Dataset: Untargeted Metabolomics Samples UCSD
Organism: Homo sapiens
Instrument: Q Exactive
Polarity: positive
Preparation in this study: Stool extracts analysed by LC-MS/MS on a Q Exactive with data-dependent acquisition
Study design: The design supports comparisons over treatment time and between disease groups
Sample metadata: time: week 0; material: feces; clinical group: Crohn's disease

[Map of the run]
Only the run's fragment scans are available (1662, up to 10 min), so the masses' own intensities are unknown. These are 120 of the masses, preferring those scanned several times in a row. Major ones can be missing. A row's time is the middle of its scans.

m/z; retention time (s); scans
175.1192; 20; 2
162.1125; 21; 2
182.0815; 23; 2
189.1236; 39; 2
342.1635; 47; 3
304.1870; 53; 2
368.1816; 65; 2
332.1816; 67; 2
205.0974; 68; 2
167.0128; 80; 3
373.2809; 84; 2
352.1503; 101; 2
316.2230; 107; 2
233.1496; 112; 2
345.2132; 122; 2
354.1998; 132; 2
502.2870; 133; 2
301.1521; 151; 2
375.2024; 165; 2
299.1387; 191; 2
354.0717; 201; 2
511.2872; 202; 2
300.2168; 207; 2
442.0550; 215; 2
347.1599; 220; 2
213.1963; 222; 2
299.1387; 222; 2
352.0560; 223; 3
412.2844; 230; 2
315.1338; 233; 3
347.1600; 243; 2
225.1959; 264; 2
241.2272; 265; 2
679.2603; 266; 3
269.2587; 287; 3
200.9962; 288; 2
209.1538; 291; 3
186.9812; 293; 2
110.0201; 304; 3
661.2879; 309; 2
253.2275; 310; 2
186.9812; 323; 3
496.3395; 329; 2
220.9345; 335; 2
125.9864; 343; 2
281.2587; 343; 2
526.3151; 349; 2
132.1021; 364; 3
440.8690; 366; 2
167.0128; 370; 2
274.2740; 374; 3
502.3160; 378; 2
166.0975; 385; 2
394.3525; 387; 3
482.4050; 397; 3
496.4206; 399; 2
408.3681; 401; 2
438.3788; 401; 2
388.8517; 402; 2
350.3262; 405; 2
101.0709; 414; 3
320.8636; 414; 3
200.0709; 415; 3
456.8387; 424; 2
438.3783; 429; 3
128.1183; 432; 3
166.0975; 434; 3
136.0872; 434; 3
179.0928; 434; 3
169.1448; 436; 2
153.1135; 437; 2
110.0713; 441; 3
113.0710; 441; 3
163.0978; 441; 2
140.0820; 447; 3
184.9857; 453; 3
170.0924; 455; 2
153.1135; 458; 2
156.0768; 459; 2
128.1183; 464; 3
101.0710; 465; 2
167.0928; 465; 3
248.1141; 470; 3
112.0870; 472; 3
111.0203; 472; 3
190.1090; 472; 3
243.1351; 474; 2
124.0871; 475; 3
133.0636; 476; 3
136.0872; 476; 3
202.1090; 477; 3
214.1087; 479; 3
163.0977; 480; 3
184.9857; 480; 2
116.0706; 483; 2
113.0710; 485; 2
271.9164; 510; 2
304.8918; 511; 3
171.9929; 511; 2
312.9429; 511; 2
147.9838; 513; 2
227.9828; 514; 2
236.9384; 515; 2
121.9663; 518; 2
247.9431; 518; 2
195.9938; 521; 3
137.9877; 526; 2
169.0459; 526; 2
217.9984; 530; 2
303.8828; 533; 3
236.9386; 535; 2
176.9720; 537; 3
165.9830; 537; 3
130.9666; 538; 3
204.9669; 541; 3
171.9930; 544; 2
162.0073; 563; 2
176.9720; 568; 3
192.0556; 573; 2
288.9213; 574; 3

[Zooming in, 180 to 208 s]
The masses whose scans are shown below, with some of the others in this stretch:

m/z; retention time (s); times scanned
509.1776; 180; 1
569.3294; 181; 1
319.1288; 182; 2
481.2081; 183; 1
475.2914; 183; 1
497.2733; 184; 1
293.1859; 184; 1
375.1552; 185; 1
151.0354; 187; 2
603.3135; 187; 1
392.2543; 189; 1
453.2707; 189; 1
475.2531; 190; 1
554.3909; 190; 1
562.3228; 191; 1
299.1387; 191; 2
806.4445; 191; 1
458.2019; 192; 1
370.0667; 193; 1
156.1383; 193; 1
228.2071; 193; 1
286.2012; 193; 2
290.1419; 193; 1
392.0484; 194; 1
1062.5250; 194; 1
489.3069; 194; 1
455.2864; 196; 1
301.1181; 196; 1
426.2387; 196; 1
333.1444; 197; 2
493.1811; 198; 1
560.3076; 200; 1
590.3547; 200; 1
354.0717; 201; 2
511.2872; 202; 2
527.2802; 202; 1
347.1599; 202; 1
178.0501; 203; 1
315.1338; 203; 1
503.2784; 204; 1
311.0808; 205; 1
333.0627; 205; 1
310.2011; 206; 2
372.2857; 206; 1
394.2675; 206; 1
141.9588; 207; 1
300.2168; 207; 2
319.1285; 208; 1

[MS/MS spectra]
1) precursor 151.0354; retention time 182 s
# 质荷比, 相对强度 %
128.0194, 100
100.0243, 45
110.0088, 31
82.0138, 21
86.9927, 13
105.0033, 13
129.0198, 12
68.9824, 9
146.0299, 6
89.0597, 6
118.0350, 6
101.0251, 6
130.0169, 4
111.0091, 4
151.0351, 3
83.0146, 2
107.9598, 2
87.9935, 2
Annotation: Probably not a sample metabolite as such: magnesium adduct ion, MgC5H7N2O2+. Confidence 0.79.

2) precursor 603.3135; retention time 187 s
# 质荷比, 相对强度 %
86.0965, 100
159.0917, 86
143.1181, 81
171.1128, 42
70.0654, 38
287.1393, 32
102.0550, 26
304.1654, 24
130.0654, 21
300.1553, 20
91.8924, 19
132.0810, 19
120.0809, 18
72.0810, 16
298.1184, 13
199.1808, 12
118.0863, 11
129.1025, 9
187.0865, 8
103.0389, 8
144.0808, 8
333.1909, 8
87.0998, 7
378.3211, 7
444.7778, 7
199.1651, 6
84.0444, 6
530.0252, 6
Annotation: Tentatively CC(C)CC(NC(=O)C(CCC(=O)O)NC(=O)CN)C(=O)NC(C(=O)NC(Cc1c[nH]c2ccccc12)C(=O)O)C(C)C or a related isomer (C29H42N6O8, [M+H]+). Confidence 0.51. Likely class: Polypeptides.

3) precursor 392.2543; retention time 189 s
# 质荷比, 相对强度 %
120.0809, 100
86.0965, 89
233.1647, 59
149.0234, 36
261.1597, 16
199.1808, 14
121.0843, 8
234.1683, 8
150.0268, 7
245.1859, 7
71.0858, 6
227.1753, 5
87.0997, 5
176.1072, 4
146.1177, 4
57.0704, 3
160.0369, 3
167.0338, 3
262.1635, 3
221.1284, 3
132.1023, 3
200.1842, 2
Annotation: Peaks explained: 261.1597 C15H21N2O2+, 233.1647 C14H21N2O+, 199.1808 C11H23N2O+, 149.0234 C8H5O3+, 120.0809 C8H10N+, 86.0965 C5H12N+. Likely formula C21H33N3O4 ([M+H]+, ion C21H34N3O4+). Confidence 0.97.
Possible structures for C21H33N3O4 [M+H]+ (probability): Ile-Phe-Ile, CCC(C)C(N)C(=O)NC(Cc1ccccc1)C(=O)NC(C(=O)O)C(C)CC, p=0.09; Leu-Phe-Ile, CCC(C)C(NC(=O)C(Cc1ccccc1)NC(=O)C(N)CC(C)C)C(=O)O, p=0.07; Leu-Phe-Leu, CC(C)CC(N)C(=O)NC(Cc1ccccc1)C(=O)NC(CC(C)C)C(=O)O, p=0.05; Ile-Phe-Leu, CCC(C)C(N)C(=O)NC(Cc1ccccc1)C(=O)NC(CC(C)C)C(=O)O, p=0.03; something else, p=0.76

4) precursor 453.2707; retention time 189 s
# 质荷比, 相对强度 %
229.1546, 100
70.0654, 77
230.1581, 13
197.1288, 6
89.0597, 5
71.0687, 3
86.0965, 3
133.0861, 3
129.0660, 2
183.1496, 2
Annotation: Fragment formulas: 229.1546 C11H21N2O3+, 197.1288 C10H17N2O2+, 70.0654 C4H8N+. The ion is C22H37N4O6+. Confidence 1.00.

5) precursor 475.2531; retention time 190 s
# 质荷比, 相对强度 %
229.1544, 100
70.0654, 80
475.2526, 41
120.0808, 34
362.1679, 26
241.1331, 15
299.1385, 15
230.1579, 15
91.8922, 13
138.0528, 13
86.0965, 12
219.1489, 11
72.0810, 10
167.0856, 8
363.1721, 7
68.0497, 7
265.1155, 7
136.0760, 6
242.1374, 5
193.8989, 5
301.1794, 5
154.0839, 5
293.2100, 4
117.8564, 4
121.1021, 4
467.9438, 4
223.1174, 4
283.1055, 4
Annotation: Likely formula C22H36N4O6 ([M+Na]+, ion C22H36N4NaO6+). This ion alone may not settle the call. Confidence 0.80.

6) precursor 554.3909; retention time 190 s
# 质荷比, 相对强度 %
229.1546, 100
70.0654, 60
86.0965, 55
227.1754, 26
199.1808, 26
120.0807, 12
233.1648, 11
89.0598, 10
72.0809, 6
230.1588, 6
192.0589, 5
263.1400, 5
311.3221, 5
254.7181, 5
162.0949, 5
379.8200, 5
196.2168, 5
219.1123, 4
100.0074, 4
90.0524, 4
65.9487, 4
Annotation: Fragments: 229.1546 C11H21N2O3+, 70.0654 C4H8N+. Likely formula C28H51N5O6 ([M+H]+, ion C28H52N5O6+). Confidence 0.92. Likely class: Polypeptides.

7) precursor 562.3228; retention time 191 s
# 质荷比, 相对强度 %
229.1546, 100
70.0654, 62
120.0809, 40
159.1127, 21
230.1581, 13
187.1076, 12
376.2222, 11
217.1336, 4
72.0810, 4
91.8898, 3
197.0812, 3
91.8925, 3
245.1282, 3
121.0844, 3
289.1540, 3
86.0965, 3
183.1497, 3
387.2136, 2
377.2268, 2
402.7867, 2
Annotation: Assigned product ions: 229.1546 C11H21N2O3+, 120.0809 C8H10N+, 70.0654 C4H8N+. Likely formula C28H43N5O7 ([M+H]+, ion C28H44N5O7+). Confidence 0.99. Likely class: Polypeptides.

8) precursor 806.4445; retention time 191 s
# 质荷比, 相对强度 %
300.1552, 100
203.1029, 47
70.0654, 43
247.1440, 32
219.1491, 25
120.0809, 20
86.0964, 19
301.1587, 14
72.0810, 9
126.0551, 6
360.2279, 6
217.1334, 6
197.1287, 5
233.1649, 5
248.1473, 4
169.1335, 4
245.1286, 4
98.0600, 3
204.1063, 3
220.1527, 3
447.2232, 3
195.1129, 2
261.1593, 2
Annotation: The ion is C42H60N7O9+. Confidence 0.99. Likely class: Polypeptides.

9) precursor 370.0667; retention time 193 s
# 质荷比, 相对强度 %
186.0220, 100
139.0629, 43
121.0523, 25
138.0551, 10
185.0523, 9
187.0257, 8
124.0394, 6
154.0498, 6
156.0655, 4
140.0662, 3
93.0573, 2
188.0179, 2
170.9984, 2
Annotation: Fragment formulas: 186.0220 C7H8NO3S+, 138.0551 C7H8NO2+. Tentatively COc1c(CS(=O)c2nc3ccc(OC(F)F)cc3[nH]2)[nH]ccc1=O (C15H13F2N3O4S, [M+H]+). Confidence 0.62. Likely class: Benzimidazoles.
Possible structures for C15H13F2N3O4S [M+H]+ (probability): COc1c(CS(=O)c2nc3ccc(OC(F)F)cc3[nH]2)[nH]ccc1=O, p=0.62; COc1ccnc(CS(=O)c2nc3ccc(OC(F)F)cc3[nH]2)c1O (in silico), p=0.04; something else, p=0.34

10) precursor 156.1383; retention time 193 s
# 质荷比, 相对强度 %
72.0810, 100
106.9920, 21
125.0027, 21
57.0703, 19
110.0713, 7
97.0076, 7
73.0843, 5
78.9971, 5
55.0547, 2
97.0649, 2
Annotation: Fragments: 72.0810 C4H10N+, 57.0703 C4H9+. Likely formula C9H17NO ([M+H]+, ion C9H18NO+). Confidence 0.81.

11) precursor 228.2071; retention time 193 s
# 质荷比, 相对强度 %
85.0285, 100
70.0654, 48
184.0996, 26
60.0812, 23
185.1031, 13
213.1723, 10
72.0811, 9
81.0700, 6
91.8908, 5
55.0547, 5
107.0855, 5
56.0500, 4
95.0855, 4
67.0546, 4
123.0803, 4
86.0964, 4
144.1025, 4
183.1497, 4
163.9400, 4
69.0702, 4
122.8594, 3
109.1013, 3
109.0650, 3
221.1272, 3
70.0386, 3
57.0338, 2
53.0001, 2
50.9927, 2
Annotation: Best ion formula, uncertain: C12H26N3O+. A better scan would help confirm this.

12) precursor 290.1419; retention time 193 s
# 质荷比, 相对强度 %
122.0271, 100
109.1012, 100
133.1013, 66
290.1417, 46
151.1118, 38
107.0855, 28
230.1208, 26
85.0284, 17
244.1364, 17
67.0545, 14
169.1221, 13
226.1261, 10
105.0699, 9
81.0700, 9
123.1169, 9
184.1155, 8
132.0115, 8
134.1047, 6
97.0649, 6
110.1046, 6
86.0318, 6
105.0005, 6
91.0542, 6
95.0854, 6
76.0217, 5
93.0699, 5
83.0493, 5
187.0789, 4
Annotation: Fragments: 151.1118 C10H15O+, 133.1013 C10H13+, 122.0271 C3H8NO2S+, 109.1012 C8H13+. Likely formula C13H23NO4S ([M+H]+, ion C13H24NO4S+). Confidence 0.92. Likely class: Carboxylic acids and derivatives.

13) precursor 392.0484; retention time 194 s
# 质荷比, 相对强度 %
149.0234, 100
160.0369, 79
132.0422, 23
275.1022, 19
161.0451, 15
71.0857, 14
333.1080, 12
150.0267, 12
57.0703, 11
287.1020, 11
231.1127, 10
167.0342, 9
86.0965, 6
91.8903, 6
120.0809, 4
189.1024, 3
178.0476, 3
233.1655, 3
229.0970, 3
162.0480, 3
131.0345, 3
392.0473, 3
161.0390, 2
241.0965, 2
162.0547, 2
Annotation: Comes out with scan 9, and together they fit one molecule, C15H13F2N3O4S, as [M+H]+ there and [M+Na]+ here. So this ion is probably C15H13F2N3NaO4S+.
Possible structures for C15H13F2N3O4S [M+Na]+ (probability): COc1c(CS(=O)c2nc3ccc(OC(F)F)cc3[nH]2)[nH]ccc1=O, p=0.40; something else, p=0.60

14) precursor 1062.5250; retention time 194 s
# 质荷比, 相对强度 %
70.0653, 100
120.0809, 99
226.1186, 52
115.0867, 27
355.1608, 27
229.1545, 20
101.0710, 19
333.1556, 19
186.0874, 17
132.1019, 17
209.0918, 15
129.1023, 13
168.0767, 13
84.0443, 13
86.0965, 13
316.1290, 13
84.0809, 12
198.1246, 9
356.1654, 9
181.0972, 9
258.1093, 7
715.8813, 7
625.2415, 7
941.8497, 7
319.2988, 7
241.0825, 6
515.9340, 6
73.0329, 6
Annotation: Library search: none. Formula: undetermined. By mass alone: 132.1019 C6H14NO2+, 120.0809 C8H10N+, 115.0867 C5H11N2O+, 101.0710 C4H9N2O+, 70.0653 C4H8N+. Commonly read as 120.0809 (phenylalanine immonium), 70.0653 (proline immonium), though other structures fit.

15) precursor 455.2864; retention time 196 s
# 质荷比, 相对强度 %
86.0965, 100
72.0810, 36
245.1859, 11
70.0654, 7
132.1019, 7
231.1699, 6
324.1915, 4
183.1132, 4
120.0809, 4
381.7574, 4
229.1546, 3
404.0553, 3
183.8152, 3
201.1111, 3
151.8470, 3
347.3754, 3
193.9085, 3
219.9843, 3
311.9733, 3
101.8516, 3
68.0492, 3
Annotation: Assigned product ions: 86.0965 C5H12N+, 72.0810 C4H10N+. The ion is C22H39N4O6+. Confidence 0.99.

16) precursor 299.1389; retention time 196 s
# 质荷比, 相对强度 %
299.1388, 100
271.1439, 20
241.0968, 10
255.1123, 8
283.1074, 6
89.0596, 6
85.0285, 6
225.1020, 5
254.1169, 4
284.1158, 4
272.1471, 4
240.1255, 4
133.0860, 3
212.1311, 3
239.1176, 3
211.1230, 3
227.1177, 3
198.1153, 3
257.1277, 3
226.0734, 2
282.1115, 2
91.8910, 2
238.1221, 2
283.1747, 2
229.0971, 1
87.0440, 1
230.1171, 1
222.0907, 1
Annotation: Fragments: 271.1439 C16H19N2O2+, 241.0968 C14H13N2O2+. Likely formula C17H18N2O3 ([M+H]+, ion C17H19N2O3+). Confidence 0.70.
Possible structures for C17H18N2O3 [M+H]+ (probability): CCc1cc(=O)n(C)c2c3c4c(cc12)C(C)=CC(O)N4CO3, p=0.06; CCc1cc(=O)[nH]c2c(O)c3c(cc12)c(CC)cc(=O)n3C, p=0.05; COc1c2c(cc3c(C)cc(=O)n(C)c13)c(C)cc(=O)n2C, p=0.03; something else, p=0.86

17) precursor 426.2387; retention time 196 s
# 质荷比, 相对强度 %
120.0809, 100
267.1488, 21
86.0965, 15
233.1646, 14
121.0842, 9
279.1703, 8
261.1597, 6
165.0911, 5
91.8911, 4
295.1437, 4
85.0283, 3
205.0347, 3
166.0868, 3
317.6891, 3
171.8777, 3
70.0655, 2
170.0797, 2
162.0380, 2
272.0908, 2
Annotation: Likely formula C24H31N3O4 ([M+H]+, ion C24H32N3O4+). Confidence 0.98. Likely class: Polypeptides.
Possible structures for C24H31N3O4 [M+H]+ (probability): Phe-Leu-Phe, CC(C)CC(NC(=O)C(N)Cc1ccccc1)C(=O)NC(Cc1ccccc1)C(=O)O, p=0.25; Leu-Phe-Phe, CC(C)CC(N)C(=O)NC(Cc1ccccc1)C(=O)NC(Cc1ccccc1)C(=O)O, p=0.14; Phe-Phe-Leu, CC(C)CC(NC(=O)C(Cc1ccccc1)NC(=O)C(N)Cc1ccccc1)C(=O)O, p=0.04; Phe-Ile-Phe, CCC(C)C(NC(=O)C(N)Cc1ccccc1)C(=O)NC(Cc1ccccc1)C(=O)O, p=0.03; something else, p=0.54

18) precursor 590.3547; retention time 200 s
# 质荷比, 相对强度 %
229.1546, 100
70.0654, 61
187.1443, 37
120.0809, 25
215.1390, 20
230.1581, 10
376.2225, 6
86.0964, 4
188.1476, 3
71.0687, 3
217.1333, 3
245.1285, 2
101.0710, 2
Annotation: Fragments: 229.1546 C11H21N2O3+, 187.1443 C9H19N2O2+, 120.0809 C8H10N+, 70.0654 C4H8N+. Likely formula C30H47N5O7 ([M+H]+, ion C30H48N5O7+). Confidence 0.99. Likely class: Polypeptides.

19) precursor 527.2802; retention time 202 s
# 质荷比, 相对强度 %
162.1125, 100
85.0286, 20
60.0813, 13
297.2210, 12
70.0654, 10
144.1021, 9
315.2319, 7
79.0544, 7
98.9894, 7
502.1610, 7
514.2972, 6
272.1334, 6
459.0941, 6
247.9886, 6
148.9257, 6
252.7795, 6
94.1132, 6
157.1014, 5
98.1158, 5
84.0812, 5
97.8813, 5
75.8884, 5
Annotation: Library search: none. Tentative formulas, best first: C22H43N2O12+ 0.09. By mass alone: 162.1125 C7H16NO3+, 144.1021 C7H14NO2+, 85.0286 C4H5O2+, 70.0654 C4H8N+, 60.0813 C3H10N+. Commonly read as 85.0286 (the acylcarnitine marker), though other structures fit.

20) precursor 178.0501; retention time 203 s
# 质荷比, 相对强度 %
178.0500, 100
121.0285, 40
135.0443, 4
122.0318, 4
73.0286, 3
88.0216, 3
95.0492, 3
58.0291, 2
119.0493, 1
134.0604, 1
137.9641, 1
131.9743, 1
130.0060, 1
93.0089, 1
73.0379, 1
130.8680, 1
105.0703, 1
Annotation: Fragments: 135.0443 C8H7O2+, 121.0285 C7H5O2+. The ion is C9H8NO3+. Confidence 0.99.

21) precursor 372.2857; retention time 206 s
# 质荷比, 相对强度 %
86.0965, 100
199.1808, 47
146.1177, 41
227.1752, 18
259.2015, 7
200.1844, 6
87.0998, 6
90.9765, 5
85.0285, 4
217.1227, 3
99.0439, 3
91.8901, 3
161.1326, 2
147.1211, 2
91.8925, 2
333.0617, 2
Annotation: Fragments: 199.1808 C11H23N2O+, 86.0965 C5H12N+. Likely formula C19H37N3O4 ([M+H]+, ion C19H38N3O4+). Confidence 0.97.

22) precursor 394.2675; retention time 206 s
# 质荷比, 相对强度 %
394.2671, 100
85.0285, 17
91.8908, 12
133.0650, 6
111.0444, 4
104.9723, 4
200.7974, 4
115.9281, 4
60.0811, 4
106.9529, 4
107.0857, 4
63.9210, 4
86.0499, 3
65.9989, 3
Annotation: Comes out with scan 21, and the two masses fit one molecule, C19H37N3O4, as [M+H]+ there and [M+Na]+ here. That would make the ion C19H37N3NaO4+.

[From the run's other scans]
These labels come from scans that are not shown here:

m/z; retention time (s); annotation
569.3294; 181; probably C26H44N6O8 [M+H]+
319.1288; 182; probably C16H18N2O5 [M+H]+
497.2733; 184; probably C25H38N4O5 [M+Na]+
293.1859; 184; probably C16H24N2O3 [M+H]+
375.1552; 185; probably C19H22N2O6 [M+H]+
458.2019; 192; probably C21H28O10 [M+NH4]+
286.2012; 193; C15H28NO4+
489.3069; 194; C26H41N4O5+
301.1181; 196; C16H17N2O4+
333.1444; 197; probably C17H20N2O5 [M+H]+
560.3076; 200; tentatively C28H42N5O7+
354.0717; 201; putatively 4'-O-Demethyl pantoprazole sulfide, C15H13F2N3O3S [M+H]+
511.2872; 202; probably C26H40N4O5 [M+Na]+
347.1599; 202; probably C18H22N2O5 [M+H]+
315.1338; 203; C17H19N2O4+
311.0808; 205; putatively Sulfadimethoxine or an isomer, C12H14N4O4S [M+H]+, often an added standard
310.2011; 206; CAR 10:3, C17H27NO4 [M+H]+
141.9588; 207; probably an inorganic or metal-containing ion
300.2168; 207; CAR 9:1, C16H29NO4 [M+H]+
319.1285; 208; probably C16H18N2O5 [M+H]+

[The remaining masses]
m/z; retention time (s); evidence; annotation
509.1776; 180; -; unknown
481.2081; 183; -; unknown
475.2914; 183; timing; probably [M+H]+ of the molecule that gives 497.2733 (C25H38N4O5)
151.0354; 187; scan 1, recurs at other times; probably a magnesium adduct ion (perhaps background, or a peak's tail)
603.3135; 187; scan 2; tentatively CC(C)CC(NC(=O)C(CCC(=O)O)NC(=O)CN)C(=O)NC(C(=O)NC(Cc1c[nH]c2ccccc12)C(=O)O)C(C)C or an isomer, C29H42N6O8 [M+H]+
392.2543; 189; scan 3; probably C21H33N3O4 [M+H]+
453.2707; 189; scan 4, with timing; probably [M+H]+ of the molecule that gives 475.2531 (C22H36N4O6)
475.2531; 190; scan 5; probably C22H36N4O6 [M+Na]+
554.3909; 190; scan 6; probably C28H51N5O6 [M+H]+
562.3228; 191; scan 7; probably C28H43N5O7 [M+H]+
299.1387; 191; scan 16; probably C17H18N2O3 [M+H]+
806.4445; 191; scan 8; C42H60N7O9+
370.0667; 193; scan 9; tentatively COc1c(CS(=O)c2nc3ccc(OC(F)F)cc3[nH]2)[nH]ccc1=O, C15H13F2N3O4S [M+H]+
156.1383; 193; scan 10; probably C9H17NO [M+H]+
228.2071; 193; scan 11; tentatively C12H26N3O+
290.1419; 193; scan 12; probably C13H23NO4S [M+H]+
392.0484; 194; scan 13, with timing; probably [M+Na]+ of the molecule that gives 370.0667 (C15H13F2N3O4S)
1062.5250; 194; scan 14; unknown
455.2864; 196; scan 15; C22H39N4O6+
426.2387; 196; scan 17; probably C24H31N3O4 [M+H]+
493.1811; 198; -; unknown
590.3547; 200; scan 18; probably C30H47N5O7 [M+H]+
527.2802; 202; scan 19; unknown
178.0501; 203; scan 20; C9H8NO3+
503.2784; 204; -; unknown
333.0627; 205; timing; probably [M+Na]+ of the molecule that gives 311.0808 (putatively Sulfadimethoxine or an isomer), often an added standard
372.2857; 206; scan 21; probably C19H37N3O4 [M+H]+
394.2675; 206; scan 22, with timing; probably [M+Na]+ of the molecule that gives 372.2857 (C19H37N3O4)

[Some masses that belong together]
- At 184 s, 2 masses probably come from one molecule, C25H38N4O5: 497.2733 [M+Na]+ and 475.2914 [M+H]+.
- At 190 s, 2 masses probably come from one molecule, C22H36N4O6: 475.2531 [M+Na]+ and 453.2707 [M+H]+.
- At 193 s, 2 masses probably come from one molecule, tentatively COc1c(CS(=O)c2nc3ccc(OC(F)F)cc3[nH]2)[nH]ccc1=O (C15H13F2N3O4S): 370.0667 [M+H]+ and 392.0484 [M+Na]+.
- At 205 s, 2 masses probably come from one molecule, putatively Sulfadimethoxine or an isomer (C12H14N4O4S), often an added standard: 311.0808 [M+H]+ and 333.0627 [M+Na]+.
- At 206 s, 2 masses probably come from one molecule, C19H37N3O4: 372.2857 [M+H]+ and 394.2675 [M+Na]+.